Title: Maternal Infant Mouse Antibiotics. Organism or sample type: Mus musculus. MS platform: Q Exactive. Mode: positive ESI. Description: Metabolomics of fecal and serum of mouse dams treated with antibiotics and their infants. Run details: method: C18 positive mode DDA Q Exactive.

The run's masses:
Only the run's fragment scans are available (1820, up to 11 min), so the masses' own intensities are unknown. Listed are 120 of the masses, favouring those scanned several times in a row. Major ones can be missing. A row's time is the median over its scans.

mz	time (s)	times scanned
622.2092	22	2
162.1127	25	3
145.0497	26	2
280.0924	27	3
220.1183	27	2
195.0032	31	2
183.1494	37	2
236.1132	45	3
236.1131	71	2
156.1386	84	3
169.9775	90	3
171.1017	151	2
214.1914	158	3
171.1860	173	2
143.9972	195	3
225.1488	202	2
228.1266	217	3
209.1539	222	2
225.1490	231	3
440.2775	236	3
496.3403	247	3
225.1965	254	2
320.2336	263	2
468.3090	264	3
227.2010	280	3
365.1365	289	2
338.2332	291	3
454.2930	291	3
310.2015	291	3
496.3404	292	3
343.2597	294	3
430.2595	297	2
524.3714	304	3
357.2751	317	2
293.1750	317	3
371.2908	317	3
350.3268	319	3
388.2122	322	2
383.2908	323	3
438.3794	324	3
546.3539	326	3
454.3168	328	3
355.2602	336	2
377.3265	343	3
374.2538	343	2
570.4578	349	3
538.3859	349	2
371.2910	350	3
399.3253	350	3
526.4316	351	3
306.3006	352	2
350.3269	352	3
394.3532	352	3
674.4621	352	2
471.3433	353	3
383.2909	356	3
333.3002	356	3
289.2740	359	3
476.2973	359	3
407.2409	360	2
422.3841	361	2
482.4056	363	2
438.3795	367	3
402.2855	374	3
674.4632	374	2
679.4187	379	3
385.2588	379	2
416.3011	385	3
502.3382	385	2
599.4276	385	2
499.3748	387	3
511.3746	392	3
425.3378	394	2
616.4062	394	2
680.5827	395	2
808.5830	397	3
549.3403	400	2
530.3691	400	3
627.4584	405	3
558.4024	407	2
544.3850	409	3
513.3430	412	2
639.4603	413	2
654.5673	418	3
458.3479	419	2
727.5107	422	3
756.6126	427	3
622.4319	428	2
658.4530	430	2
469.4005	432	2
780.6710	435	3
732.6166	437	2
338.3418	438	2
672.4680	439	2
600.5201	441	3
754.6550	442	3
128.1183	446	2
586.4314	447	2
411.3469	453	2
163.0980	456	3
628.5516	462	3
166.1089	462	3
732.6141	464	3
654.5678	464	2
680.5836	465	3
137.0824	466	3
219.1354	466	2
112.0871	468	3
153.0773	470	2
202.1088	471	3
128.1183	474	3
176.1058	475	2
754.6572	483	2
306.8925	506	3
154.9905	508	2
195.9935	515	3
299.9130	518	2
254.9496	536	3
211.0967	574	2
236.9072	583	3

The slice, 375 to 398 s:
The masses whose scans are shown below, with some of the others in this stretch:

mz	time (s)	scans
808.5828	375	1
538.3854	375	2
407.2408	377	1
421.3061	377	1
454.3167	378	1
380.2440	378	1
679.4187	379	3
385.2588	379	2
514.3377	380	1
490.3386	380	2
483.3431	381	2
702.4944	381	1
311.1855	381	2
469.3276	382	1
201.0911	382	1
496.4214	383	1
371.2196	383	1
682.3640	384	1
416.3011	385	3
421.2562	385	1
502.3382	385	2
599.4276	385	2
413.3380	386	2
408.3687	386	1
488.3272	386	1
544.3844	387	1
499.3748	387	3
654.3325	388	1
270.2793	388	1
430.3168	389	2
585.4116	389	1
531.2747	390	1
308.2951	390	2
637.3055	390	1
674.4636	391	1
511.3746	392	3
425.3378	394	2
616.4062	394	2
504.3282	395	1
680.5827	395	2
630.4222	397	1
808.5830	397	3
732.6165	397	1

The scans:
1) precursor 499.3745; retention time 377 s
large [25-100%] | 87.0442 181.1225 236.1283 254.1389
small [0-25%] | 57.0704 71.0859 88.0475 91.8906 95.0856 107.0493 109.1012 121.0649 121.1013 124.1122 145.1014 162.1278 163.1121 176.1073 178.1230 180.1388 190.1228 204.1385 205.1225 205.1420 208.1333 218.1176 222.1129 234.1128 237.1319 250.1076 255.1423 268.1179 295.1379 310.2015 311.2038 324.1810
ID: Candidate ion formulas, none certain: C27H51N2O6+, score 0.67. Under C27H51N2O6+: fragments: 310.2015 C17H28NO4+, 268.1179 C13H18NO5+, 254.1389 C13H20NO4+, 250.1076 C13H16NO4+, 236.1283 C13H18NO3+, 222.1129 C12H16NO3+, 218.1176 C13H16NO2+, 208.1333 C12H18NO2+, 190.1228 C12H16NO+, 181.1225 C11H17O2+, 178.1230 C11H16NO+, 176.1073 C11H14NO+, 163.1121 C11H15O+, 162.1278 C11H16N+, 121.0649 C8H9O+, 107.0493 C7H7O+, 87.0442 C4H7O2+, 71.0859 C5H11+, 57.0704 C4H9+. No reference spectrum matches.

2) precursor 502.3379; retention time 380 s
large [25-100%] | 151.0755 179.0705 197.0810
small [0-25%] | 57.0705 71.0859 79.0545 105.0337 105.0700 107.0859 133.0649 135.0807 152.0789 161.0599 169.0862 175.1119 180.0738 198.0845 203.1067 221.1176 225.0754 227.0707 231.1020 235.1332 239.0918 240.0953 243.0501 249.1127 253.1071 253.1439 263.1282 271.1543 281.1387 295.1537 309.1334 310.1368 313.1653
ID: Tentative composition C26H48NO8+.
Fragment ions: 57.0705: C4H9+; 71.0859: C5H11+; 133.0649: C9H9O+; 135.0807: C9H11O+; 151.0755: C9H11O2+; 161.0599: C10H9O2+; 169.0862: C9H13O3+; 179.0705: C10H11O3+; 197.0810: C10H13O4+; 203.1067: C13H15O2+; 221.1176: C13H17O3+; 227.0707: C14H11O3+; 235.1332: C14H19O3+; 239.0918: C12H15O5+; 243.0501: C10H11O7+; 249.1127: C14H17O4+; 253.1071: C13H17O5+; 253.1439: C14H21O4+; 263.1282: C15H19O4+; 313.1653: C16H25O6+

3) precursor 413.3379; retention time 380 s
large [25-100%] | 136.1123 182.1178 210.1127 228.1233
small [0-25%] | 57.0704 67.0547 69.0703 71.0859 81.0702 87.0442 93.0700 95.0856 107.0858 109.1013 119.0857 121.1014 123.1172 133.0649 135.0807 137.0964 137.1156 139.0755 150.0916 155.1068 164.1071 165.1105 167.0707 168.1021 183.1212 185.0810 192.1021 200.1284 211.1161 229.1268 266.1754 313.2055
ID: Tentative composition C23H45N2O4+.
Fragment ions: 57.0704: C4H9+; 71.0859: C5H11+; 87.0442: C4H7O2+; 95.0856: C7H11+; 109.1013: C8H13+; 119.0857: C9H11+; 121.1014: C9H13+; 136.1123: C9H14N+; 137.0964: C9H13O+; 150.0916: C9H12NO+; 155.1068: C9H15O2+; 164.1071: C10H14NO+; 168.1021: C9H14NO2+; 182.1178: C10H16NO2+; 192.1021: C11H14NO2+; 200.1284: C10H18NO3+; 210.1127: C11H16NO3+; 228.1233: C11H18NO4+

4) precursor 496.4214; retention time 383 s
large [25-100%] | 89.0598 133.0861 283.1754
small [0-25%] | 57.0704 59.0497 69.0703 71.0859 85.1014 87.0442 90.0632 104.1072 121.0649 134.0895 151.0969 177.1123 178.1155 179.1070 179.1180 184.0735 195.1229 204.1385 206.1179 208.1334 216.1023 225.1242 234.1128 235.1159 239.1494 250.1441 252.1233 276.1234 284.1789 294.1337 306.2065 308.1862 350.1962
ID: C26H58NO7+; most likely C26H54O7 as [M+NH4]+. No structure assigned.
Fragment ions: 57.0704: C4H9+; 71.0859: C5H11+; 283.1754: C12H27O7+
Possible structures for C26H54O7 [M+NH4]+ (probability): 3,6,9,12,15,18-Hexaoxadotriacontan-1-ol, CCCCCCCCCCCCCCOCCOCCOCCOCCOCCOCCO 0.16; CCCCCCCCCCCCC(C)OCCOCCOCCOCCOCCOCCO (in silico) 0.07; other 0.77

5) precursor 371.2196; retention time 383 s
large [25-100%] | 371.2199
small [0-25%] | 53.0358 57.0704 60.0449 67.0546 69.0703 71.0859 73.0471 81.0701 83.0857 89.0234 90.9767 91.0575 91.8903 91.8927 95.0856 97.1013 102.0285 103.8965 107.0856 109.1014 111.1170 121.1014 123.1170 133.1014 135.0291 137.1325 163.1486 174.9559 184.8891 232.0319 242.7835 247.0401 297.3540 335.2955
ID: Tentative composition C21H32NaO4+.
Fragment ions: 57.0704: C4H9+; 67.0546: C5H7+; 69.0703: C5H9+; 71.0859: C5H11+; 81.0701: C6H9+; 83.0857: C6H11+; 89.0234: C3H5O3+; 95.0856: C7H11+; 97.1013: C7H13+; 107.0856: C8H11+; 109.1014: C8H13+; 111.1170: C8H15+; 121.1014: C9H13+; 123.1170: C9H15+; 133.1014: C10H13+; 137.1325: C10H17+; 163.1486: C12H19+; 371.2199: C21H32NaO4+ precursor

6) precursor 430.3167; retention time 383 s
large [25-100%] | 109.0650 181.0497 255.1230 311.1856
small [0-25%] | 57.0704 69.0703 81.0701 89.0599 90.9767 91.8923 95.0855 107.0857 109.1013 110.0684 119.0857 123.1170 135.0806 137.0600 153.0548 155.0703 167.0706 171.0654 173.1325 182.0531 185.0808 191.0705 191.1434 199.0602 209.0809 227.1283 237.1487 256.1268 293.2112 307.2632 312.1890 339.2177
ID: C23H44NO6+; most likely C23H40O6 as [M+NH4]+. No structure assigned. A better scan would help confirm this.
Fragment ions: 81.0701: C6H9+; 95.0855: C7H11+; 109.0650: C7H9O+; 119.0857: C9H11+; 135.0806: C9H11O+; 137.0600: C8H9O2+; 153.0548: C8H9O3+; 155.0703: C8H11O3+; 167.0706: C9H11O3+; 171.0654: C8H11O4+; 181.0497: C9H9O4+; 191.0705: C11H11O3+; 199.0602: C9H11O5+

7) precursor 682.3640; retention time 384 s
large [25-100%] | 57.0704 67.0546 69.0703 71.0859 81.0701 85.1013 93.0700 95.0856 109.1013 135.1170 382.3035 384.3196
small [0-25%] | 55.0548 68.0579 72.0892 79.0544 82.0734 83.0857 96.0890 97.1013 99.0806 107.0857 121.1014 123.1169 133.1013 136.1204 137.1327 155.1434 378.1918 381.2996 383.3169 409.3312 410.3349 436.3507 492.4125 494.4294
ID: Fragments with one fitting formula: 155.1434 C10H19O+, 137.1327 C10H17+, 135.1170 C10H15+, 133.1013 C10H13+, 123.1169 C9H15+, 121.1014 C9H13+, 109.1013 C8H13+, 107.0857 C8H11+, 99.0806 C6H11O+, 97.1013 C7H13+, 95.0856 C7H11+, 93.0700 C7H9+, 85.1013 C6H13+, 83.0857 C6H11+, 81.0701 C6H9+, 79.0544 C6H7+, 71.0859 C5H11+, 69.0703 C5H9+, 67.0546 C5H7+, 57.0704 C4H9+, 55.0548 C4H7+. No confident formula. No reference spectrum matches.

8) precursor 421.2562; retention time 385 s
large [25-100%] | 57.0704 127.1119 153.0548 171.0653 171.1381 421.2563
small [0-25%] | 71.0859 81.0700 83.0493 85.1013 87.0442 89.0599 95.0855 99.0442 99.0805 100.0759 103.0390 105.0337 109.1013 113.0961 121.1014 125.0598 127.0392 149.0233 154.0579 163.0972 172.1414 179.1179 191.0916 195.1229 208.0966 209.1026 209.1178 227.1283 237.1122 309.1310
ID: C22H38NaO6+; most likely C22H38O6 as [M+Na]+. No structure assigned. A better scan would help confirm this.
Fragment ions: 57.0704: C4H9+; 71.0859: C5H11+; 81.0700: C6H9+; 83.0493: C5H7O+; 85.1013: C6H13+; 87.0442: C4H7O2+; 95.0855: C7H11+; 99.0442: C5H7O2+; 99.0805: C6H11O+; 103.0390: C4H7O3+; 105.0337: C7H5O+; 109.1013: C8H13+; 113.0961: C7H13O+; 121.1014: C9H13+; 125.0598: C7H9O2+; 127.0392: C6H7O3+; 127.1119: C8H15O+; 149.0233: C8H5O3+; 153.0548: C8H9O3+; 163.0972: C7H15O4+; 171.0653: C8H11O4+; 171.1381: C10H19O2+; 191.0916: C8H15O5+; 195.1229: C8H19O5+; 209.1026: C8H17O6+; 209.1178: C12H17O3+; 227.1283: C12H19O4+; 237.1122: C13H17O4+; 309.1310: C14H22NaO6+; 421.2563: C22H38NaO6+ precursor

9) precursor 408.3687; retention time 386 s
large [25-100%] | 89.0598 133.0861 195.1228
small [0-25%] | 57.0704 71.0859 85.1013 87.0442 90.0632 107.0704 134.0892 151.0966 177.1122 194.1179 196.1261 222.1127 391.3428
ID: [M+NH4]+ of C22H46O5; a weak lead is 2-[2-[2-(2-tetradecoxyethoxy)ethoxy]ethoxy]ethanol, CCCCCCCCCCCCCCOCCOCCOCCOCCO or something close to it.
Fragment ions: 57.0704: C4H9+; 71.0859: C5H11+; 107.0704: C4H11O3+; 151.0966: C6H15O4+; 195.1228: C8H19O5+

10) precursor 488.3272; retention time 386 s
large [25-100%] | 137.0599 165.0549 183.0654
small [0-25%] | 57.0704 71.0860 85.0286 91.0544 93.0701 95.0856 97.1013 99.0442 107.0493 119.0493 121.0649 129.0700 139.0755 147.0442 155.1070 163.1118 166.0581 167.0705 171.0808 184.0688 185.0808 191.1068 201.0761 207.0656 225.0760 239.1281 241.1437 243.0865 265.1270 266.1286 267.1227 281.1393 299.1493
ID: Fragments with one fitting formula: 137.0599 C8H9O2+, 121.0649 C8H9O+, 99.0442 C5H7O2+, 91.0544 C7H7+, 85.0286 C4H5O2+, 71.0860 C5H11+, 57.0704 C4H9+. No confident formula. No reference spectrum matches.

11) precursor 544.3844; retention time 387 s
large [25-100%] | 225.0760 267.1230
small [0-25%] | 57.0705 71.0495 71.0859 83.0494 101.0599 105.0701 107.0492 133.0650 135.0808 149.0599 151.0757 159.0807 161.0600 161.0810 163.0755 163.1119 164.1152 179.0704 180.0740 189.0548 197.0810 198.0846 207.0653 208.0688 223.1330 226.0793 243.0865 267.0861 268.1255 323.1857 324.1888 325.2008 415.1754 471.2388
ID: Tentative composition C29H54NO8+. Another ion of the same compound would help confirm this.
Fragment ions: 57.0705: C4H9+; 71.0859: C5H11+; 83.0494: C5H7O+; 107.0492: C7H7O+; 133.0650: C9H9O+; 149.0599: C9H9O2+; 151.0757: C9H11O2+; 161.0600: C10H9O2+; 163.1119: C11H15O+; 179.0704: C10H11O3+; 189.0548: C11H9O3+; 197.0810: C10H13O4+; 207.0653: C11H11O4+; 225.0760: C11H13O5+; 243.0865: C11H15O6+; 267.1230: C14H19O5+; 325.2008: C18H29O5+

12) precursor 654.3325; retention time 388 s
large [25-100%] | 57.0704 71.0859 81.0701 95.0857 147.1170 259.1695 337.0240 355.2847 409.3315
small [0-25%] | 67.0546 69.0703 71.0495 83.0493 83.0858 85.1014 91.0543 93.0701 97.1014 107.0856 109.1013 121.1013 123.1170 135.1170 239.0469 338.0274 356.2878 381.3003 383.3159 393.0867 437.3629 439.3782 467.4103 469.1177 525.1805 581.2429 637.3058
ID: C33H54NO8P2+; most likely C33H50O8P2 as [M+NH4]+. No structure assigned. A better scan would help confirm this.
Fragment ions: 57.0704: C4H9+; 67.0546: C5H7+; 69.0703: C5H9+; 71.0495: C4H7O+; 71.0859: C5H11+; 81.0701: C6H9+; 83.0493: C5H7O+; 83.0858: C6H11+; 85.1014: C6H13+; 91.0543: C7H7+; 93.0701: C7H9+; 95.0857: C7H11+; 97.1014: C7H13+; 107.0856: C8H11+; 109.1013: C8H13+; 121.1013: C9H13+; 123.1170: C9H15+; 135.1170: C10H15+; 147.1170: C11H15+; 239.0469: C11H12O4P+; 259.1695: C17H23O2+; 337.0240: C11H15O8P2+; 355.2847: C21H39O4+; 381.3003: C23H41O4+; 383.3159: C23H43O4+; 393.0867: C15H23O8P2+; 409.3315: C25H45O4+; 437.3629: C27H49O4+; 439.3782: C27H51O4+; 469.1177: C21H27O8P2+; 525.1805: C25H35O8P2+; 581.2429: C29H43O8P2+; 637.3058: C33H51O8P2+
Possible structures for C33H50O8P2 [M+NH4]+ (probability): CC(C)(C)c1ccc(OP2(=O)OCC3(CO2)COP(=O)(Oc2ccc(C(C)(C)C)cc2C(C)(C)C)OC3)c(C(C)(C)C)c1 0.24; other 0.76

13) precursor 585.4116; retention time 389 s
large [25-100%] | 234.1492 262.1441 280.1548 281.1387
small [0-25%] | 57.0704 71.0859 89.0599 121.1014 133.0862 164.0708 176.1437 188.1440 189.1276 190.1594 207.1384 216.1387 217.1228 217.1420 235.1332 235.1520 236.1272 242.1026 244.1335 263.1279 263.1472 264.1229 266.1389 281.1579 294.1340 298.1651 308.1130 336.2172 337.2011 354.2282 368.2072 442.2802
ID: Fragments with one fitting formula: 89.0599 C4H9O2+, 57.0704 C4H9+. Candidate ion formulas, none certain: C31H57N2O8+, score 0.49. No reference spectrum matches.

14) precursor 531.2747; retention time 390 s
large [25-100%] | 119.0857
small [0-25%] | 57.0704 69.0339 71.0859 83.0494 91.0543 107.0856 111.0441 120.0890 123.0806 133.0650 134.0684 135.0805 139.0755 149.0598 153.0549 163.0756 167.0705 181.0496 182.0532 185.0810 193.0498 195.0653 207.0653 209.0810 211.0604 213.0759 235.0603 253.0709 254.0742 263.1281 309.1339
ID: Candidate ion formulas, none certain: C33H39O6+, score 0.78; C25H43N2O8S+, score 0.21. Under C33H39O6+: assigned product ions: 253.0709 C12H13O6+, 213.0759 C10H13O5+, 181.0496 C9H9O4+, 163.0756 C10H11O2+, 133.0650 C9H9O+, 119.0857 C9H11+. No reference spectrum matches.

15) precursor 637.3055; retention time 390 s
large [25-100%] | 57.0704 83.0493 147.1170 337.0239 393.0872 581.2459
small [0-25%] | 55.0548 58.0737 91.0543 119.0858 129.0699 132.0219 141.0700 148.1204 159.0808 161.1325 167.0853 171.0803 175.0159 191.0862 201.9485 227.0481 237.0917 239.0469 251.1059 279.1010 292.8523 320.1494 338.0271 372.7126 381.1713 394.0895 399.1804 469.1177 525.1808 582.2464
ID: Appears at about the same time as scan 12, and the two masses fit one molecule, C33H50O8P2, as [M+NH4]+ there and [M+H]+ here. That would make the ion C33H51O8P2+.
Fragment ions: 55.0548: C4H7+; 57.0704: C4H9+; 83.0493: C5H7O+; 91.0543: C7H7+; 119.0858: C9H11+; 129.0699: C10H9+; 141.0700: C11H9+; 147.1170: C11H15+; 159.0808: C11H11O+; 161.1325: C12H17+; 167.0853: C13H11+; 171.0803: C12H11O+; 175.0159: C6H8O4P+; 227.0481: C10H12O4P+; 237.0917: C16H13O2+; 239.0469: C11H12O4P+; 279.1010: C18H15O3+; 337.0239: C11H15O8P2+; 381.1713: C23H25O5+; 393.0872: C15H23O8P2+; 469.1177: C21H27O8P2+; 525.1808: C25H35O8P2+
Possible structures for C33H50O8P2 [M+H]+ (probability): CC(C)(C)c1ccc(OP2(=O)OCC3(CO2)COP(=O)(Oc2ccc(C(C)(C)C)cc2C(C)(C)C)OC3)c(C(C)(C)C)c1 0.49; other 0.51

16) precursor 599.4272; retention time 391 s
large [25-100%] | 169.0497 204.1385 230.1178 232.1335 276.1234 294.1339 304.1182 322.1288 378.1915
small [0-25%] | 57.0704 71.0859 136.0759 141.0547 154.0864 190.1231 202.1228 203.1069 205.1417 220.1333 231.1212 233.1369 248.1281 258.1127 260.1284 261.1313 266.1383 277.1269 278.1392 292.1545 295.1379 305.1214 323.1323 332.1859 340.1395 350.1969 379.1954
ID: Fragments with one fitting formula: 169.0497 C8H9O4+, 141.0547 C7H9O3+, 136.0759 C8H10NO+. No confident formula. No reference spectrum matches.

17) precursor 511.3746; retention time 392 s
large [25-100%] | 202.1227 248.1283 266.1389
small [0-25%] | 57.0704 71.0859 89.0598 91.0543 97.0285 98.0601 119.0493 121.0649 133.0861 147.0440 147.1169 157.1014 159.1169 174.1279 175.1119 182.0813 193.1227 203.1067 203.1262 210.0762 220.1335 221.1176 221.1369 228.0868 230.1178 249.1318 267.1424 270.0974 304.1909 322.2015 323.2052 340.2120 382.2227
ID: Candidate ion formulas, none certain: C28H51N2O6+, score 0.63. Under C28H51N2O6+: fragment formulas: 382.2227 C20H32NO6+, 322.2015 C18H28NO4+, 266.1389 C14H20NO4+, 248.1283 C14H18NO3+, 230.1178 C14H16NO2+, 228.0868 C10H14NO5+, 221.1176 C13H17O3+, 220.1335 C13H18NO2+, 210.0762 C10H12NO4+, 203.1067 C13H15O2+, 202.1227 C13H16NO+, 182.0813 C9H12NO3+, 175.1119 C12H15O+, 174.1279 C12H16N+, 147.1169 C11H15+, 119.0493 C8H7O+, 98.0601 C5H8NO+, 71.0859 C5H11+, 57.0704 C4H9+. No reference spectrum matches.

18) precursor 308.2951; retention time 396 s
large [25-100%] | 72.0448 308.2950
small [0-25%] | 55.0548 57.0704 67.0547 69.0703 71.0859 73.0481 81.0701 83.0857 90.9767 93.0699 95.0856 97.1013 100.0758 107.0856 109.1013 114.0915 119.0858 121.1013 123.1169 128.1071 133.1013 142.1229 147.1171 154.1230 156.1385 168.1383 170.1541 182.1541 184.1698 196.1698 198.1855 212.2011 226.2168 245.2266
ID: Tentatively the lipid FA 18:2 amide of dimethylamine (C20H37NO, [M+H]+).
Fragment ions: 55.0548: C4H7+; 57.0704: C4H9+; 67.0547: C5H7+; 69.0703: C5H9+; 72.0448: C3H6NO+; 81.0701: C6H9+; 83.0857: C6H11+; 95.0856: C7H11+; 97.1013: C7H13+; 109.1013: C8H13+; 114.0915: C6H12NO+; 123.1169: C9H15+; 128.1071: C7H14NO+; 142.1229: C8H16NO+; 156.1385: C9H18NO+; 170.1541: C10H20NO+; 184.1698: C11H22NO+; 212.2011: C13H26NO+; 226.2168: C14H28NO+; 308.2950: C20H38NO+ precursor

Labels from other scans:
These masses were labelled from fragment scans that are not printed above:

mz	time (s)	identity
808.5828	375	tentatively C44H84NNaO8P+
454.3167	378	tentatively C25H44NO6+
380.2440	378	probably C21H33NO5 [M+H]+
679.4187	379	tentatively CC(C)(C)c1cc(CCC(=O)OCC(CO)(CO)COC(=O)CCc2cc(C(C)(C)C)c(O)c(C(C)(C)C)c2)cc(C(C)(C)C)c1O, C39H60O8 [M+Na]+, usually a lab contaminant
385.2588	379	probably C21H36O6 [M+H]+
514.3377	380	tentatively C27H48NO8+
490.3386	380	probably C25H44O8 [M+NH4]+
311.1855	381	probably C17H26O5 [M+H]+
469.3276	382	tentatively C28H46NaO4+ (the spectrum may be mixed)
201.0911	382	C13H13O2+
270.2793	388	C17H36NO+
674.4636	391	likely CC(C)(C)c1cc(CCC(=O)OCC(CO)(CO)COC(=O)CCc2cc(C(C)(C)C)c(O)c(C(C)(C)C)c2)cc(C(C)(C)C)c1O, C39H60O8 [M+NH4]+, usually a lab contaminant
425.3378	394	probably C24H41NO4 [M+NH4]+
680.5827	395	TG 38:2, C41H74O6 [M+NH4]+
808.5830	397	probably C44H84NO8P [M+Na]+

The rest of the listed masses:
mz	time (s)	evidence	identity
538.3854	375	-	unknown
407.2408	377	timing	probably [M+Na]+ of the molecule that gives 385.2588 (C21H36O6)
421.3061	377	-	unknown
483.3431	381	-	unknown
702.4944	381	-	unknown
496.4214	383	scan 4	probably C26H54O7 [M+NH4]+, in a PEG-type series, so probably a contaminant
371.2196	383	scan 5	tentatively C21H32NaO4+
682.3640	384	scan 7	unknown
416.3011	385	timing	probably [M+NH4]+ of the molecule that gives 421.2562 (C22H38O6)
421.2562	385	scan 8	probably C22H38O6 [M+Na]+
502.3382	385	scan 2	tentatively C26H48NO8+
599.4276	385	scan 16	unknown
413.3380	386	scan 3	tentatively C23H45N2O4+
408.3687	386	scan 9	tentatively 2-[2-[2-(2-tetradecoxyethoxy)ethoxy]ethoxy]ethanol or an isomer, C22H46O5 [M+NH4]+, usually a lab contaminant
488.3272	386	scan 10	unknown
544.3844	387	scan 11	tentatively C29H54NO8+
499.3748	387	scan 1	unknown
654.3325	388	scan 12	probably C33H50O8P2 [M+NH4]+
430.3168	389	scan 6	probably C23H40O6 [M+NH4]+
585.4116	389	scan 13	unknown
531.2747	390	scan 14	unknown
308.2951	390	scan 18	tentatively FA 18:2 amide of dimethylamine, C20H37NO [M+H]+
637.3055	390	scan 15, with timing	probably [M+H]+ of the molecule that gives 654.3325 (C33H50O8P2)
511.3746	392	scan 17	unknown
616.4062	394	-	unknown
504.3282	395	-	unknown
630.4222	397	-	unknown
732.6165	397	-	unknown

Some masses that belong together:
- At 379 s, 2 masses probably come from one molecule, C21H36O6: 385.2588 [M+H]+ and 407.2408 [M+Na]+.
- At 385 s, 2 masses probably come from one molecule, C22H38O6: 421.2562 [M+Na]+ and 416.3011 [M+NH4]+.
- At 388 s, 2 masses probably come from one molecule, C33H50O8P2: 654.3325 [M+NH4]+ and 637.3055 [M+H]+.